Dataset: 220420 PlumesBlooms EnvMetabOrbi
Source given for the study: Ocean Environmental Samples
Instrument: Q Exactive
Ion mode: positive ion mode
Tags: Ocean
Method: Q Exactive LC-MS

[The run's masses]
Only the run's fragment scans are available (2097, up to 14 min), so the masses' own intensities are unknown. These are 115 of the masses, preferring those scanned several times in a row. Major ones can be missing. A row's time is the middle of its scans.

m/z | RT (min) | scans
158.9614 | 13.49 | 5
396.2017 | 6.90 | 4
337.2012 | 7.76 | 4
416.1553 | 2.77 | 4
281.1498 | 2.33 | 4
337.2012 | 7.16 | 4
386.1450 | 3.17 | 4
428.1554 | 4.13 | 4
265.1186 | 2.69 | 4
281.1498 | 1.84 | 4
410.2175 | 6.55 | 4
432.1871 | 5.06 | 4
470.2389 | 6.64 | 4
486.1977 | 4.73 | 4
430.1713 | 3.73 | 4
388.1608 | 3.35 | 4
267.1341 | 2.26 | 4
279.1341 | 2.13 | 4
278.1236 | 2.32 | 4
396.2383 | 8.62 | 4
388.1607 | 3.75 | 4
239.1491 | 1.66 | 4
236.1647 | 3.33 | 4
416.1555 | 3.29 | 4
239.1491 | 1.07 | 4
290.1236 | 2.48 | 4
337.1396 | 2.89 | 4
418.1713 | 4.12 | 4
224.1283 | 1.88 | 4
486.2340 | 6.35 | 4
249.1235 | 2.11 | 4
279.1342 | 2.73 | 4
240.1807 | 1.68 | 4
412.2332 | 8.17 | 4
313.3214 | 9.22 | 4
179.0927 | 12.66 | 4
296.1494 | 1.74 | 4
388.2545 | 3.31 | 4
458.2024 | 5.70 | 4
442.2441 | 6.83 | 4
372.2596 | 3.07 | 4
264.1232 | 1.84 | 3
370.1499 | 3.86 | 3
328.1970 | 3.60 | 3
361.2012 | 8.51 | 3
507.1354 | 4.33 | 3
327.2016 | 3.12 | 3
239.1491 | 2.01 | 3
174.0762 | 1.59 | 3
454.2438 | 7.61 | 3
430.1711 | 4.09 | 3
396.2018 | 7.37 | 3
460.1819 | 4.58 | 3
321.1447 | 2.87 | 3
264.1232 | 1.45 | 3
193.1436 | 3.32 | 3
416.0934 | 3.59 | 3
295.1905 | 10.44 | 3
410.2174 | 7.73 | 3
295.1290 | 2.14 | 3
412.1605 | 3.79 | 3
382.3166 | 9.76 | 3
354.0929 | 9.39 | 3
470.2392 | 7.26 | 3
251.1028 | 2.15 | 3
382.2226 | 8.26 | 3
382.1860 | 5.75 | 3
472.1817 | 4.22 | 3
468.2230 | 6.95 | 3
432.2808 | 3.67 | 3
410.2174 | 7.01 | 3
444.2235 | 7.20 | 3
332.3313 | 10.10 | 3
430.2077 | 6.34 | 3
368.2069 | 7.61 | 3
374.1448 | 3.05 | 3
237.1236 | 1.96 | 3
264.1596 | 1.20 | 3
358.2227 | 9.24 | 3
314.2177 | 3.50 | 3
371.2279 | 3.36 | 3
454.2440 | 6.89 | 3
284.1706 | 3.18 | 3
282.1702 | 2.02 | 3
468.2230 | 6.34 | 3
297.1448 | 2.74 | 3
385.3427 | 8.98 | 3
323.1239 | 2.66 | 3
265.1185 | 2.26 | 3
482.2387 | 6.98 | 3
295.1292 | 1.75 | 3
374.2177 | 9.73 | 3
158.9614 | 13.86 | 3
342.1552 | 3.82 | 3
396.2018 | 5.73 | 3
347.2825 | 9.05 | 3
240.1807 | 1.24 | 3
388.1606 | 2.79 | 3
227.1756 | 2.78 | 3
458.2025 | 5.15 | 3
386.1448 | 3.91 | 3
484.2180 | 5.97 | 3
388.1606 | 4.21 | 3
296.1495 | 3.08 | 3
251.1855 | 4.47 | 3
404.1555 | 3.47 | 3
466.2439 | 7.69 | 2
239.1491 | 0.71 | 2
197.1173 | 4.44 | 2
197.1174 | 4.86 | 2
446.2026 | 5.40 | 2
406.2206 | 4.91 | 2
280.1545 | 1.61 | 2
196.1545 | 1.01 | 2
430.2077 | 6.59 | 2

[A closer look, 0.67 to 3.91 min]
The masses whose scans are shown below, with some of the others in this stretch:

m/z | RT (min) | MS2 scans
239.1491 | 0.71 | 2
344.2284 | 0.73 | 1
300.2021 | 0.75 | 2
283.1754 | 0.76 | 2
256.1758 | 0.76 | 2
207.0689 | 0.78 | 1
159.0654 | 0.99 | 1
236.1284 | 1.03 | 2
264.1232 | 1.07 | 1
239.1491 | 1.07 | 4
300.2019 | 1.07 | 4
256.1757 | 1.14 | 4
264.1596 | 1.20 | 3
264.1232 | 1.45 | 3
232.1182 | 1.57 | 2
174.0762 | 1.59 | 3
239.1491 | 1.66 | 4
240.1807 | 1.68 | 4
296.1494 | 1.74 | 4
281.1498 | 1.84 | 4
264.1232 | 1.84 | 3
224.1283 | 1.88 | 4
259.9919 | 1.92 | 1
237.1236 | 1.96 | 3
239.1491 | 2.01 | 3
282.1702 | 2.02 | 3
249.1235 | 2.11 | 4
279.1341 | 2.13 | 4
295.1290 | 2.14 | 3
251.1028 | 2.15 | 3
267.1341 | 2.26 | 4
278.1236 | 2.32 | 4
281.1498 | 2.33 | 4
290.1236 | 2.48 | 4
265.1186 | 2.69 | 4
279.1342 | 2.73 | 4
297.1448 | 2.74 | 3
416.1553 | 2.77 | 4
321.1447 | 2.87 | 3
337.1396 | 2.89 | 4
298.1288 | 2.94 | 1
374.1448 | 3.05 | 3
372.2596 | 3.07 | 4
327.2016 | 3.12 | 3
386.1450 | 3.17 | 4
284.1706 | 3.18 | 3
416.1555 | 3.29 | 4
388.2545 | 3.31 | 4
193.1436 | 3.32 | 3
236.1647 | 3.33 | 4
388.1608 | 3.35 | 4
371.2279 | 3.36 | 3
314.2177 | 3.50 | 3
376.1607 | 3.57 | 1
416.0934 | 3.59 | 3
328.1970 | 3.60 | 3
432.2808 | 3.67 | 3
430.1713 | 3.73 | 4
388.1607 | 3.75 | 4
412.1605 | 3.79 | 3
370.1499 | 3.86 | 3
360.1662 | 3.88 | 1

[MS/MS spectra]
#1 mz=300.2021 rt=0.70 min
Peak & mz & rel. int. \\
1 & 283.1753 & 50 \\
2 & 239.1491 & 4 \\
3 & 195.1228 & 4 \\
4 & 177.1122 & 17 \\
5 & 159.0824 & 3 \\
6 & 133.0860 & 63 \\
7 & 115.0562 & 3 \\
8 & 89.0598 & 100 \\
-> Hexaethylene glycol, OCCOCCOCCOCCOCCOCCO; C12H26O7, [M+NH4]+. No standard was run. Class: Organooxygen compounds.
Assigned peaks:
283.1753 = C12H27O7+ (NH3 lost)
133.0860 = C6H13O3+ (*CCOCCOCCO)
89.0598 = C4H9O2+ (*CCOCCO)
Chance of each structure for C12H26O7 [M+NH4]+:
Hexaethylene glycol, OCCOCCOCCOCCOCCOCCO: 95%
other: 5%

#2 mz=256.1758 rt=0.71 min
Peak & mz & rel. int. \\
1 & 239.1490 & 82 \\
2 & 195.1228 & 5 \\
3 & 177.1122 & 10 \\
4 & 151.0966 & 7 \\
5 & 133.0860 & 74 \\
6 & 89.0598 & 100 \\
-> pentaethylene glycol, OCCOCCOCCOCCOCCO; C10H22O6, [M+NH4]+. No standard was run. Class: Organooxygen compounds.
Assigned peaks:
239.1490 = C10H23O6+ (NH3 lost)
195.1228 = C8H19O5+ (*OCCOCCOCCOCCO)
177.1122 = C8H17O4+ (*CCOCCOCCOCCO)
151.0966 = C6H15O4+ (*OCCOCCOCCO)
133.0860 = C6H13O3+ (*CCOCCOCCO)
89.0598 = C4H9O2+ (*CCOCCO)
Chance of each structure for C10H22O6 [M+NH4]+:
pentaethylene glycol, OCCOCCOCCOCCOCCO: 91%
other: 9%

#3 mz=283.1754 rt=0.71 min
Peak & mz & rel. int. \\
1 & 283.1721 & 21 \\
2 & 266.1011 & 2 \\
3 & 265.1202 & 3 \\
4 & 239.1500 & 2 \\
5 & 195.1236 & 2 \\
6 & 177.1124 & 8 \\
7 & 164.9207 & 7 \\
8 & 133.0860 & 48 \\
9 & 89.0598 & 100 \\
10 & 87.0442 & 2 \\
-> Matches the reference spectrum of Hexaethylene glycol. Formula C12H26O7, ion [M+H]+, structure OCCOCCOCCOCCOCCOCCO. Class: Organooxygen compounds.
Assigned peaks:
283.1721 = C12H27O7+ (precursor)
239.1500 = C10H23O6+ (C2H4O lost)
195.1236 = C8H19O5+ (*OCCOCCOCCOCCO)
177.1124 = C8H17O4+ (*CCOCCOCCOCCO)
133.0860 = C6H13O3+ (*CCOCCOCCO)
89.0598 = C4H9O2+ (*CCOCCO)
87.0442 = C4H7O2+

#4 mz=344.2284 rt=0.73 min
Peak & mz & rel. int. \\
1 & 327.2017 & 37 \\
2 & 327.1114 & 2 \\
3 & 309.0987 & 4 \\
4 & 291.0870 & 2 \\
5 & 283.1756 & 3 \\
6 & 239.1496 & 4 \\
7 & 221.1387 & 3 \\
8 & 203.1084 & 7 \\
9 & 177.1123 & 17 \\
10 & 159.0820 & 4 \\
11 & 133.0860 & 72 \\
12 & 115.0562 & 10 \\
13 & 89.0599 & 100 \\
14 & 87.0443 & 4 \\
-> [M+NH4]+ of C14H30O8: heptaethylene glycol, OCCOCCOCCOCCOCCOCCOCCO, or an isomer much like it.
Assigned peaks:
327.2017 = C14H31O8+ (NH3 lost)
177.1123 = C8H17O4+
133.0860 = C6H13O3+
89.0599 = C4H9O2+
87.0443 = C4H7O2+
Chance of each structure for C14H30O8 [M+NH4]+:
heptaethylene glycol, OCCOCCOCCOCCOCCOCCOCCO: 47%
other: 53%

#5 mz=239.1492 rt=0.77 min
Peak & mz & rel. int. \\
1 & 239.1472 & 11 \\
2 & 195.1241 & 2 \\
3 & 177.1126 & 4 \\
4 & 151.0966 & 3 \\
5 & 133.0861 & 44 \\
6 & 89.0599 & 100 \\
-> The ion is C10H23O6+. Class: Organooxygen compounds. Possibly formed in the source.
Assigned peaks:
239.1472 = C10H23O6+ (precursor)
133.0861 = C6H13O3+
89.0599 = C4H9O2+

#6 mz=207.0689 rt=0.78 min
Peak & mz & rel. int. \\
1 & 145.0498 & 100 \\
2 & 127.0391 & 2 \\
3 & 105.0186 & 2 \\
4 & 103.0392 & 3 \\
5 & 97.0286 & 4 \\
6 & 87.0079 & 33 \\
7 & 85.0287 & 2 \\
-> Likely formula C8H15O4S ([M]+, ion C8H15O4S+).
Assigned peaks:
145.0498 = C6H9O4+ (C2H6S lost)
87.0079 = C3H3O3+
Chance of each structure for C8H15O4S [M]+:
C[S+](C)CCCOC(=O)CC(=O)O (in silico): 17%
other: 83%

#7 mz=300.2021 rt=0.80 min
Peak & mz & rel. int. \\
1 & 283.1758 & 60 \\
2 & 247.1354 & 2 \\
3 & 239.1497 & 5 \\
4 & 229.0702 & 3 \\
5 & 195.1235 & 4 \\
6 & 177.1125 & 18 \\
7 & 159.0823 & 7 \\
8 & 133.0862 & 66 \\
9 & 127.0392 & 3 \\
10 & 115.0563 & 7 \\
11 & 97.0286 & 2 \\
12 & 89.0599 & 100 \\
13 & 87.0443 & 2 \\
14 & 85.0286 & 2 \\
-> Hexaethylene glycol, OCCOCCOCCOCCOCCOCCO; C12H26O7, [M+NH4]+. No standard was run. Class: Organooxygen compounds.
Assigned peaks:
283.1758 = C12H27O7+ (NH3 lost)
239.1497 = C10H23O6+ (*OCCOCCOCCOCCOCCO)
195.1235 = C8H19O5+ (*OCCOCCOCCOCCO)
133.0862 = C6H13O3+ (*CCOCCOCCO)
89.0599 = C4H9O2+ (*CCOCCO)
Chance of each structure for C12H26O7 [M+NH4]+:
Hexaethylene glycol, OCCOCCOCCOCCOCCOCCO: 94%
other: 6%

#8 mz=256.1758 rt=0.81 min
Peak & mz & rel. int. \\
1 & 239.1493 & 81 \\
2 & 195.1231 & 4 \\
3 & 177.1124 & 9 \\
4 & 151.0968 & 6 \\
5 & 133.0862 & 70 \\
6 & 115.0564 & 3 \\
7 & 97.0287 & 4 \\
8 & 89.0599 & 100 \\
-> pentaethylene glycol, OCCOCCOCCOCCOCCO; C10H22O6, [M+NH4]+. No standard was run. Class: Organooxygen compounds.
Assigned peaks:
239.1493 = C10H23O6+ (NH3 lost)
195.1231 = C8H19O5+ (*OCCOCCOCCOCCO)
177.1124 = C8H17O4+ (*CCOCCOCCOCCO)
151.0968 = C6H15O4+ (*OCCOCCOCCO)
133.0862 = C6H13O3+ (*CCOCCOCCO)
97.0287 = C5H5O2+
89.0599 = C4H9O2+ (*CCOCCO)
Chance of each structure for C10H22O6 [M+NH4]+:
pentaethylene glycol, OCCOCCOCCOCCOCCO: 91%
other: 9%

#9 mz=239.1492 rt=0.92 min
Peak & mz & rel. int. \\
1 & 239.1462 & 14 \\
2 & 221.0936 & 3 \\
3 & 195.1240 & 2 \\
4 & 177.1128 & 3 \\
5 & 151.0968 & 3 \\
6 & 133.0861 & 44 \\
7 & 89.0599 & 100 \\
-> The ion is C10H23O6+. Class: Organooxygen compounds.
Assigned peaks:
133.0861 = C6H13O3+
89.0599 = C4H9O2+

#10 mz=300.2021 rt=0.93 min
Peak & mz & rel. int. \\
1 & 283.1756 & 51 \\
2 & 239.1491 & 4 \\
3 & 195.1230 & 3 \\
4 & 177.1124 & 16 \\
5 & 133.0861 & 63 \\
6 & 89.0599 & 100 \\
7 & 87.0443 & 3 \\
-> Hexaethylene glycol, OCCOCCOCCOCCOCCOCCO; C12H26O7, [M+NH4]+. No standard was run. Class: Organooxygen compounds.
Assigned peaks:
283.1756 = C12H27O7+ (NH3 lost)
133.0861 = C6H13O3+ (*CCOCCOCCO)
89.0599 = C4H9O2+ (*CCOCCO)
Chance of each structure for C12H26O7 [M+NH4]+:
Hexaethylene glycol, OCCOCCOCCOCCOCCOCCO: 95%
other: 5%

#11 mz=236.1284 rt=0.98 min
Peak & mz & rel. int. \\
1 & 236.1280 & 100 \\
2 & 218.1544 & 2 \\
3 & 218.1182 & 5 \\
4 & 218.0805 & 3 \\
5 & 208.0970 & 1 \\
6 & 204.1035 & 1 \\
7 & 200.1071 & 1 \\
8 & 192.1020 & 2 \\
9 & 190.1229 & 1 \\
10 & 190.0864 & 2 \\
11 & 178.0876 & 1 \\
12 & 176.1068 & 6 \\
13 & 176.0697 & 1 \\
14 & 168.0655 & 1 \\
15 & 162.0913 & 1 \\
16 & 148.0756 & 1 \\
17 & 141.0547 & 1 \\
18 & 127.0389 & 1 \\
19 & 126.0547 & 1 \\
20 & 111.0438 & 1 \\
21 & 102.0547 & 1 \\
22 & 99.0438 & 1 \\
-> The ion is C13H18NO3+.
Assigned peaks:
236.1280 = C13H18NO3+ (precursor)
218.1182 = C13H16NO2+ (H2O lost)
208.0970 = C11H14NO3+ (C2H4 lost)
200.1071 = C13H14NO+ (2 H2O lost)
192.1020 = C11H14NO2+ (C2H4O lost)
190.1229 = C12H16NO+ (CH2O2 lost)
190.0864 = C11H12NO2+ (C2H6O lost)
176.1068 = C11H14NO+ (C2H4O2 lost)
168.0655 = C8H10NO3+ (C5H8 lost)
162.0913 = C10H12NO+ (C3H6O2 lost)
148.0756 = C9H10NO+ (C4H8O2 lost)
141.0547 = C7H9O3+ (C6H9N lost)
127.0389 = C6H7O3+
126.0547 = C6H8NO2+
111.0438 = C6H7O2+
102.0547 = C4H8NO2+
99.0438 = C5H7O2+

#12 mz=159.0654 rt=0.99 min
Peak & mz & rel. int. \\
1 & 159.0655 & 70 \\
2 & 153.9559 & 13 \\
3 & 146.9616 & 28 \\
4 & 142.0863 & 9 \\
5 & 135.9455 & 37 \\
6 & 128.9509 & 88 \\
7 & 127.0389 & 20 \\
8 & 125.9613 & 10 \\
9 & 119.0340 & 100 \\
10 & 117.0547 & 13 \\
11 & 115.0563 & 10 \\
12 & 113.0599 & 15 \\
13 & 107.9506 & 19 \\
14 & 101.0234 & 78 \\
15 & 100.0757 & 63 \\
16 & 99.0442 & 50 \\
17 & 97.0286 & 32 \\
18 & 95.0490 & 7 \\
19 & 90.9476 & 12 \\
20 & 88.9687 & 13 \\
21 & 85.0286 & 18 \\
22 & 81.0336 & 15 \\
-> Tentative composition C7H11O4+. Possibly formed in the source.
Assigned peaks:
159.0655 = C7H11O4+ (precursor)
127.0389 = C6H7O3+ (CH4O lost)
119.0340 = C4H7O4+ (C3H4 lost)
117.0547 = C5H9O3+ (C2H2O lost)
113.0599 = C6H9O2+ (CH2O2 lost)
101.0234 = C4H5O3+ (C3H6O lost)
99.0442 = C5H7O2+ (C2H4O2 lost)
97.0286 = C5H5O2+ (C2H6O2 lost)
95.0490 = C6H7O+ (CH2O2 + H2O lost)
85.0286 = C4H5O2+ (C3H6O2 lost)
81.0336 = C5H5O+ (C2H6O3 lost)

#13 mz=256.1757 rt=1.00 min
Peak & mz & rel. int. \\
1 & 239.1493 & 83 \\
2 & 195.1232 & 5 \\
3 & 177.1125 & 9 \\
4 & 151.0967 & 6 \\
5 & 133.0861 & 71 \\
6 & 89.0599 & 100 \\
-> pentaethylene glycol, OCCOCCOCCOCCOCCO; C10H22O6, [M+NH4]+. No standard was run. Class: Organooxygen compounds.
Assigned peaks:
239.1493 = C10H23O6+ (NH3 lost)
195.1232 = C8H19O5+ (*OCCOCCOCCOCCO)
177.1125 = C8H17O4+ (*CCOCCOCCOCCO)
151.0967 = C6H15O4+ (*OCCOCCOCCO)
133.0861 = C6H13O3+ (*CCOCCOCCO)
89.0599 = C4H9O2+ (*CCOCCO)
Chance of each structure for C10H22O6 [M+NH4]+:
pentaethylene glycol, OCCOCCOCCOCCOCCO: 91%
other: 9%

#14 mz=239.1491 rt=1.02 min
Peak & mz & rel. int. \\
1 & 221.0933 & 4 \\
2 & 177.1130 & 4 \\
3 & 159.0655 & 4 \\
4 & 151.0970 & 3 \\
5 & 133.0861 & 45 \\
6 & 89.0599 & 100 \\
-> The ion is C10H23O6+. Class: Organooxygen compounds.
Assigned peaks:
133.0861 = C6H13O3+
89.0599 = C4H9O2+

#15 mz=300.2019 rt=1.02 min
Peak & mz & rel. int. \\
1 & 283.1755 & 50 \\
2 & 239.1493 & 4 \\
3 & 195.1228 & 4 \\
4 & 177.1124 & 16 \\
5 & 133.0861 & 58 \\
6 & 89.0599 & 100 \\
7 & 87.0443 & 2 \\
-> Hexaethylene glycol, OCCOCCOCCOCCOCCOCCO; C12H26O7, [M+NH4]+. No standard was run. Class: Organooxygen compounds.
Assigned peaks:
283.1755 = C12H27O7+ (NH3 lost)
133.0861 = C6H13O3+ (*CCOCCOCCO)
89.0599 = C4H9O2+ (*CCOCCO)
Chance of each structure for C12H26O7 [M+NH4]+:
Hexaethylene glycol, OCCOCCOCCOCCOCCOCCO: 95%
other: 5%

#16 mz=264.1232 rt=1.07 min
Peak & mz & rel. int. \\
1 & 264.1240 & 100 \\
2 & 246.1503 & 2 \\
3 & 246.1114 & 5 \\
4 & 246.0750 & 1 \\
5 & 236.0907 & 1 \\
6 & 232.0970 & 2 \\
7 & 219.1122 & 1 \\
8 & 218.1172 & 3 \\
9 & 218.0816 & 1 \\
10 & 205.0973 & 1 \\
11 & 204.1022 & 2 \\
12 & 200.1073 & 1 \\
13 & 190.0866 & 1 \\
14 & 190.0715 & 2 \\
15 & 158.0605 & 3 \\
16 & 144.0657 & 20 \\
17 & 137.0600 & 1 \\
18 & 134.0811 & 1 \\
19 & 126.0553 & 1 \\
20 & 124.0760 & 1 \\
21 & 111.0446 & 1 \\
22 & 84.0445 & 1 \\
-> The ion is C14H18NO4+.
Assigned peaks:
264.1240 = C14H18NO4+ (precursor)
232.0970 = C13H14NO3+ (CH4O lost)
218.1172 = C13H16NO2+ (CH2O2 lost)
218.0816 = C12H12NO3+ (C2H6O lost)
204.1022 = C12H14NO2+ (C2H4O2 lost)
200.1073 = C13H14NO+ (CH2O2 + H2O lost)
190.0866 = C11H12NO2+ (C3H6O2 lost)
158.0605 = C10H8NO+
144.0657 = C6H10NO3+
137.0600 = C8H9O2+
134.0811 = C5H12NO3+
126.0553 = C6H8NO2+
124.0760 = C7H10NO+
111.0446 = C6H7O2+
84.0445 = C4H6NO+

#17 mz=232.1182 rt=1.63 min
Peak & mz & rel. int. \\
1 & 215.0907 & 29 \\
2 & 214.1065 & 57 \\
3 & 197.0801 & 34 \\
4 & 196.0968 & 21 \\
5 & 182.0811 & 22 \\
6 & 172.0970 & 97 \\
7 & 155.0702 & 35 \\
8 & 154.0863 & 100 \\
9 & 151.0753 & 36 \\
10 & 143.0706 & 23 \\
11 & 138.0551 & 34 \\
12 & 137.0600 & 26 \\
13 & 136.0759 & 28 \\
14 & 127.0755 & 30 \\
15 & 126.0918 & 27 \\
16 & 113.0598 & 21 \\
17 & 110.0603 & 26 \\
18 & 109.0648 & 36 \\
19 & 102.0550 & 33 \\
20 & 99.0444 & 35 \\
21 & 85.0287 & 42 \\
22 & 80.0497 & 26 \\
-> Likely formula C10H17NO5 ([M+H]+, ion C10H18NO5+).
Assigned peaks:
215.0907 = C10H15O5+ (NH3 lost)
197.0801 = C10H13O4+ (H2O + NH3 lost)
196.0968 = C10H14NO3+ (2 H2O lost)
182.0811 = C9H12NO3+
172.0970 = C8H14NO3+ (C2H4O2 lost)
155.0702 = C8H11O3+ (C2H7NO2 lost)
154.0863 = C8H12NO2+ (C2H6O3 lost)
151.0753 = C9H11O2+
143.0706 = C7H11O3+ (C3H7NO2 lost)
138.0551 = C7H8NO2+
137.0600 = C8H9O2+
136.0759 = C8H10NO+
127.0755 = C7H11O2+
126.0918 = C7H12NO+
113.0598 = C6H9O2+
110.0603 = C6H8NO+
109.0648 = C7H9O+
102.0550 = C4H8NO2+
99.0444 = C5H7O2+
85.0287 = C4H5O2+
80.0497 = C5H6N+

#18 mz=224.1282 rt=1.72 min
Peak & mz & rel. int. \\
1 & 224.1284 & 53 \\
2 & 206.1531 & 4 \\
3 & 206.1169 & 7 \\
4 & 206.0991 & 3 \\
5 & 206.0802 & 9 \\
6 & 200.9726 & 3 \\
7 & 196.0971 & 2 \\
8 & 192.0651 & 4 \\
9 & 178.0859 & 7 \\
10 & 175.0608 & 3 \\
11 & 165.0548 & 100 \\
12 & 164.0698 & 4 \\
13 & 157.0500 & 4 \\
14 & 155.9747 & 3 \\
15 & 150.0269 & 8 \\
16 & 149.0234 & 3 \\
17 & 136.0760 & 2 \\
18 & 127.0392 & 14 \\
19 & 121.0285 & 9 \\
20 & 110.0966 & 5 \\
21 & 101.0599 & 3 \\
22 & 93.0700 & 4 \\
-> Likely formula C12H18NO3 ([M]+, ion C12H18NO3+). Class: Benzene and substituted derivatives.
Assigned peaks:
224.1284 = C12H18NO3+ (precursor)
206.1169 = C12H16NO2+ (H2O lost)
178.0859 = C10H12NO2+ (C2H6O lost)
165.0548 = C9H9O3+ (C3H9N lost)
127.0392 = C6H7O3+ (C6H11N lost)
121.0285 = C7H5O2+
110.0966 = C7H12N+

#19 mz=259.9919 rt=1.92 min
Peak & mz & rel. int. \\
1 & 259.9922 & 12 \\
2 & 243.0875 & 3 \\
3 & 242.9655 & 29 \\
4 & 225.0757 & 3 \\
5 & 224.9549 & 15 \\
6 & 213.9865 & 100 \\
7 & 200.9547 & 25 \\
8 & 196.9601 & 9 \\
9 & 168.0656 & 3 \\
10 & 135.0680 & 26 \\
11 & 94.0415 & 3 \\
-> Likely 3-Bromo-tyrosine, NC(Cc1ccc(O)c(Br)c1)C(=O)O (C9H10BrNO3, [M+H]+). Class: Carboxylic acids and derivatives.
Assigned peaks:
259.9922 = C9H11BrNO3+ (precursor)
242.9655 = C9H8BrO3+ (NH3 lost)
224.9549 = C9H6BrO2+ (H2O + NH3 lost)
213.9865 = C8H9BrNO+ (CH2O2 lost)
200.9547 = C7H6BrO2+ (C2H5NO lost)
196.9601 = C8H6BrO+ (CH5NO2 lost)
135.0680 = C8H9NO+•
Chance of each structure for C9H10BrNO3 [M+H]+:
3-Bromo-tyrosine, NC(Cc1ccc(O)c(Br)c1)C(=O)O: 74%
other: 26%

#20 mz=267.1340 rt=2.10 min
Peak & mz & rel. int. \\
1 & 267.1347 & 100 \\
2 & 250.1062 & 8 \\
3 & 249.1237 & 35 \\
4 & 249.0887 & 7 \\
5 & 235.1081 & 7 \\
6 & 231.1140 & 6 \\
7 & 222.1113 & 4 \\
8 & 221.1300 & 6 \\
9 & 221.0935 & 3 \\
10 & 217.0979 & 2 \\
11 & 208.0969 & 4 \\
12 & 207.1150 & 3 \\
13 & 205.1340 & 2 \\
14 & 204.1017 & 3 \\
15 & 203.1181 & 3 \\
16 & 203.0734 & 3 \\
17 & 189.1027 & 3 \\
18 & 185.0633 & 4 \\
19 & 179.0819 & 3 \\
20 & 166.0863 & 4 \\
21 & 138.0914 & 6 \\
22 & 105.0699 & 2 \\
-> Likely formula C13H18N2O4 ([M+H]+, ion C13H19N2O4+).
Assigned peaks:
267.1347 = C13H19N2O4+ (precursor)
249.1237 = C13H17N2O3+ (H2O lost)
235.1081 = C12H15N2O3+ (CH4O lost)
231.1140 = C13H15N2O2+ (2 H2O lost)
217.0979 = C12H13N2O2+
208.0969 = C11H14NO3+ (C2H5NO lost)
205.1340 = C12H17N2O+ (CH2O3 lost)
204.1017 = C12H14NO2+ (CH5NO2 lost)
203.1181 = C12H15N2O+ (CH2O2 + H2O lost)
189.1027 = C11H13N2O+ (C2H6O3 lost)
179.0819 = C9H11N2O2+ (C4H8O2 lost)
166.0863 = C9H12NO2+
138.0914 = C8H12NO+
105.0699 = C8H9+

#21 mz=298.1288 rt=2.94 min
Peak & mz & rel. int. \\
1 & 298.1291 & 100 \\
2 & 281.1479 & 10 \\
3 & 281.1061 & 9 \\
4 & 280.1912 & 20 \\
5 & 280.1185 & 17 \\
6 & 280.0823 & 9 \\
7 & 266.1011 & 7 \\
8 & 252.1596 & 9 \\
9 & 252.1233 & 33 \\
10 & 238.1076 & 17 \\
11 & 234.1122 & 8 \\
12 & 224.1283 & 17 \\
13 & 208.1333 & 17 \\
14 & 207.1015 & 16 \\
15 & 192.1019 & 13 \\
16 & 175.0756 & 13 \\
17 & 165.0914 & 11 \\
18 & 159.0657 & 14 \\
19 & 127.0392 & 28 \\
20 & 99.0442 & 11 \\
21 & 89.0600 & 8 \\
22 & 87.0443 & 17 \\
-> Likely formula C14H19NO6 ([M+H]+, ion C14H20NO6+).
Assigned peaks:
298.1291 = C14H20NO6+ (precursor)
280.1185 = C14H18NO5+ (H2O lost)
252.1233 = C13H18NO4+ (CH2O2 lost)
238.1076 = C12H16NO4+ (C2H4O2 lost)
234.1122 = C13H16NO3+ (CH2O2 + H2O lost)
224.1283 = C12H18NO3+ (C2H2O3 lost)
208.1333 = C12H18NO2+ (C2H2O4 lost)
207.1015 = C12H15O3+ (C2H5NO3 lost)
192.1019 = C11H14NO2+
175.0756 = C11H11O2+
165.0914 = C10H13O2+
159.0657 = C7H11O4+
127.0392 = C6H7O3+
99.0442 = C5H7O2+
89.0600 = C4H9O2+
87.0443 = C4H7O2+
Chance of each structure for C14H19NO6 [M+H]+:
CC(=CC=CCC(=O)O)C1CNC(C(=O)O)C1CC(=O)O: 19%
COC(=O)CC1C(C(C)=CC=CC(=O)O)CNC1C(=O)O (in silico): 3%
other: 78%

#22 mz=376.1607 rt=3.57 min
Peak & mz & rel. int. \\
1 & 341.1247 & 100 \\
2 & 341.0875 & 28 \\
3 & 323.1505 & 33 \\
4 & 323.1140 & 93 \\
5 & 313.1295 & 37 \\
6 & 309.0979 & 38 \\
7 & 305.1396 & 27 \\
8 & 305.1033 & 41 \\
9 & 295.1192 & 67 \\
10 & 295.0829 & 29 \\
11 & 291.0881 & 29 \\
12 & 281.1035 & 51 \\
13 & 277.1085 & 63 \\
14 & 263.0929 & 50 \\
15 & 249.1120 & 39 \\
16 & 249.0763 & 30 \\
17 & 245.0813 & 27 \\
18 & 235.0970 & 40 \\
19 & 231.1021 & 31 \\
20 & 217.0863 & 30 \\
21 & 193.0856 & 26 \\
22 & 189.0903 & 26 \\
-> The ion is C16H26NO9+.
Assigned peaks:
313.1295 = C15H21O7+ (CH5NO2 lost)
309.0979 = C15H17O7+
249.1120 = C14H17O4+
249.0763 = C13H13O5+
245.0813 = C14H13O4+
235.0970 = C13H15O4+
231.1021 = C14H15O3+
217.0863 = C13H13O3+
193.0856 = C11H13O3+
189.0903 = C12H13O2+

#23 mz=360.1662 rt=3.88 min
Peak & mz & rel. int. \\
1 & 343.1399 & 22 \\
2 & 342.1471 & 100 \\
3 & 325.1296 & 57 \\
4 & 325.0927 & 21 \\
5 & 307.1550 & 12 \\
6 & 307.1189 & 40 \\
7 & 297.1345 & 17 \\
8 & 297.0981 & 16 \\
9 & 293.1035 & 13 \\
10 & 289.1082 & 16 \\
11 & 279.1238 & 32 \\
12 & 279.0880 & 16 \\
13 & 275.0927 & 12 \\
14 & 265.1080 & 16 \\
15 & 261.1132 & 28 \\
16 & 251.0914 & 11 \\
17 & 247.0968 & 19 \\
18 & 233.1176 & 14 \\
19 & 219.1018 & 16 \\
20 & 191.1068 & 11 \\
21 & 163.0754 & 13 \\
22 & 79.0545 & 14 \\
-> Likely formula C16H22O8 ([M+NH4]+, ion C16H26NO8+).
Assigned peaks:
343.1399 = C16H23O8+ (NH3 lost)
307.1189 = C16H19O6+ (2 H2O + NH3 lost)
297.1345 = C15H21O6+ (CH5NO2 lost)
297.0981 = C14H17O7+
289.1082 = C16H17O5+
279.1238 = C15H19O5+
275.0927 = C15H15O5+
265.1080 = C14H17O5+
261.1132 = C15H17O4+
251.0914 = C13H15O5+
247.0968 = C14H15O4+
233.1176 = C14H17O3+
219.1018 = C13H15O3+
191.1068 = C12H15O2+
163.0754 = C10H11O2+
79.0545 = C6H7+

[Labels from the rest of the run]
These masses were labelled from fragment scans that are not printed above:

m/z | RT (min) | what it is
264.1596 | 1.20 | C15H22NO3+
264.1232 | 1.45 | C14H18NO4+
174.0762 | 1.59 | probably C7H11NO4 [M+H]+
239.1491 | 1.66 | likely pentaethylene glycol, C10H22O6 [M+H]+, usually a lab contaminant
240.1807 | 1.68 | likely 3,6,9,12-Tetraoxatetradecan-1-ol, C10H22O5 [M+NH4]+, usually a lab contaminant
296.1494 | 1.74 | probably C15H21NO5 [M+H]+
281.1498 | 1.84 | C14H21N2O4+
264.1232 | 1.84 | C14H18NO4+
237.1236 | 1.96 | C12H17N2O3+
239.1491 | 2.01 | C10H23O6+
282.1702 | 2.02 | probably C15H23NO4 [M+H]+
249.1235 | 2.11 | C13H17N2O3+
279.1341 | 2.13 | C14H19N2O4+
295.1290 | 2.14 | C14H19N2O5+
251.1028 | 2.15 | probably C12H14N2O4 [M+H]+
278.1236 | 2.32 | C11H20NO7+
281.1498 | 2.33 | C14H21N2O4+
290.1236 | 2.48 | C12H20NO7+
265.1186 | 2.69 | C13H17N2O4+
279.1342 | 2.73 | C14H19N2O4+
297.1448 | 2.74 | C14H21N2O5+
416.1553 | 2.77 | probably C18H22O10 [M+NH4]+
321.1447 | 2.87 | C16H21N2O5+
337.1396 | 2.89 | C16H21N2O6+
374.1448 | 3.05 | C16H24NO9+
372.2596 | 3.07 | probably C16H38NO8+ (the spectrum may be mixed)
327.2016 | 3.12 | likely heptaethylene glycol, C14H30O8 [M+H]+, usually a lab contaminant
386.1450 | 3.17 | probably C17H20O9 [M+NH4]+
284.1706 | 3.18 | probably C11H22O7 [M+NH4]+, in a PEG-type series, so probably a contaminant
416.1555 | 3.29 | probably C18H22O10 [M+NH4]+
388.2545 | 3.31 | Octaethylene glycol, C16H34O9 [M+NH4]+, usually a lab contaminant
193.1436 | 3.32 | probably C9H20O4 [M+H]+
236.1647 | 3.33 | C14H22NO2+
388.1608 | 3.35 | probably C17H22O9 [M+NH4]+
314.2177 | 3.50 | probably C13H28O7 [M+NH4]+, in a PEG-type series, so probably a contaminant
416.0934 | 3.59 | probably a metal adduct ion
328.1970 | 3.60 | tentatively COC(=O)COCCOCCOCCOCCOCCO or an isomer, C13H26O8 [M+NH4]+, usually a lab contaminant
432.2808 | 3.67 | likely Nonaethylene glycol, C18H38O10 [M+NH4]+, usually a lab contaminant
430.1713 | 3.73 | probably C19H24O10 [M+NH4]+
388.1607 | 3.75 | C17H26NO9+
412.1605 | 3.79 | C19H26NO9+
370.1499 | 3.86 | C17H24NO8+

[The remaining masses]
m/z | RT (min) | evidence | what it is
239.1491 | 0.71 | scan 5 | C10H23O6+
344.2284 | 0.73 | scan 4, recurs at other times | heptaethylene glycol or an isomer, C14H30O8 [M+NH4]+, usually a lab contaminant (perhaps background, or a peak's tail)
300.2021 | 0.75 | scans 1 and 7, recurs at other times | Hexaethylene glycol, C12H26O7 [M+NH4]+, usually a lab contaminant (perhaps background, or a peak's tail)
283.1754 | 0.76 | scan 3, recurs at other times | putatively Hexaethylene glycol, C12H26O7 [M+H]+, usually a lab contaminant (perhaps background, or a peak's tail)
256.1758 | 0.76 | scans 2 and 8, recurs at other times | pentaethylene glycol, C10H22O6 [M+NH4]+, usually a lab contaminant (perhaps background, or a peak's tail)
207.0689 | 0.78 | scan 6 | probably C8H15O4S [M]+
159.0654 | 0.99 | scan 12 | tentatively C7H11O4+
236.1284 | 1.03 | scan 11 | C13H18NO3+
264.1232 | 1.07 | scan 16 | C14H18NO4+
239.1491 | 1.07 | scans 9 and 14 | C10H23O6+
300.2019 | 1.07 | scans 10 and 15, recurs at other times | Hexaethylene glycol, C12H26O7 [M+NH4]+, usually a lab contaminant (perhaps background, or a peak's tail)
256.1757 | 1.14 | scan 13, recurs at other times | pentaethylene glycol, C10H22O6 [M+NH4]+, usually a lab contaminant (perhaps background, or a peak's tail)
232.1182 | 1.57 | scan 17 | probably C10H17NO5 [M+H]+
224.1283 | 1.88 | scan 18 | probably C12H18NO3 [M]+
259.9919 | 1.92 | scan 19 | likely 3-Bromo-tyrosine, C9H10BrNO3 [M+H]+
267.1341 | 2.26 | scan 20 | probably C13H18N2O4 [M+H]+
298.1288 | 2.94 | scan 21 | probably C14H19NO6 [M+H]+
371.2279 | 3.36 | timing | probably [M+H]+ of the molecule that gives 388.2545 (Octaethylene glycol), usually a lab contaminant
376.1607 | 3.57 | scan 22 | C16H26NO9+
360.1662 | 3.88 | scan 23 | probably C16H22O8 [M+NH4]+

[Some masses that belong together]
- At 3.31 min, 2 masses probably come from one molecule, Octaethylene glycol (C16H34O9), usually a lab contaminant: 388.2545 [M+NH4]+ and 371.2279 [M+H]+.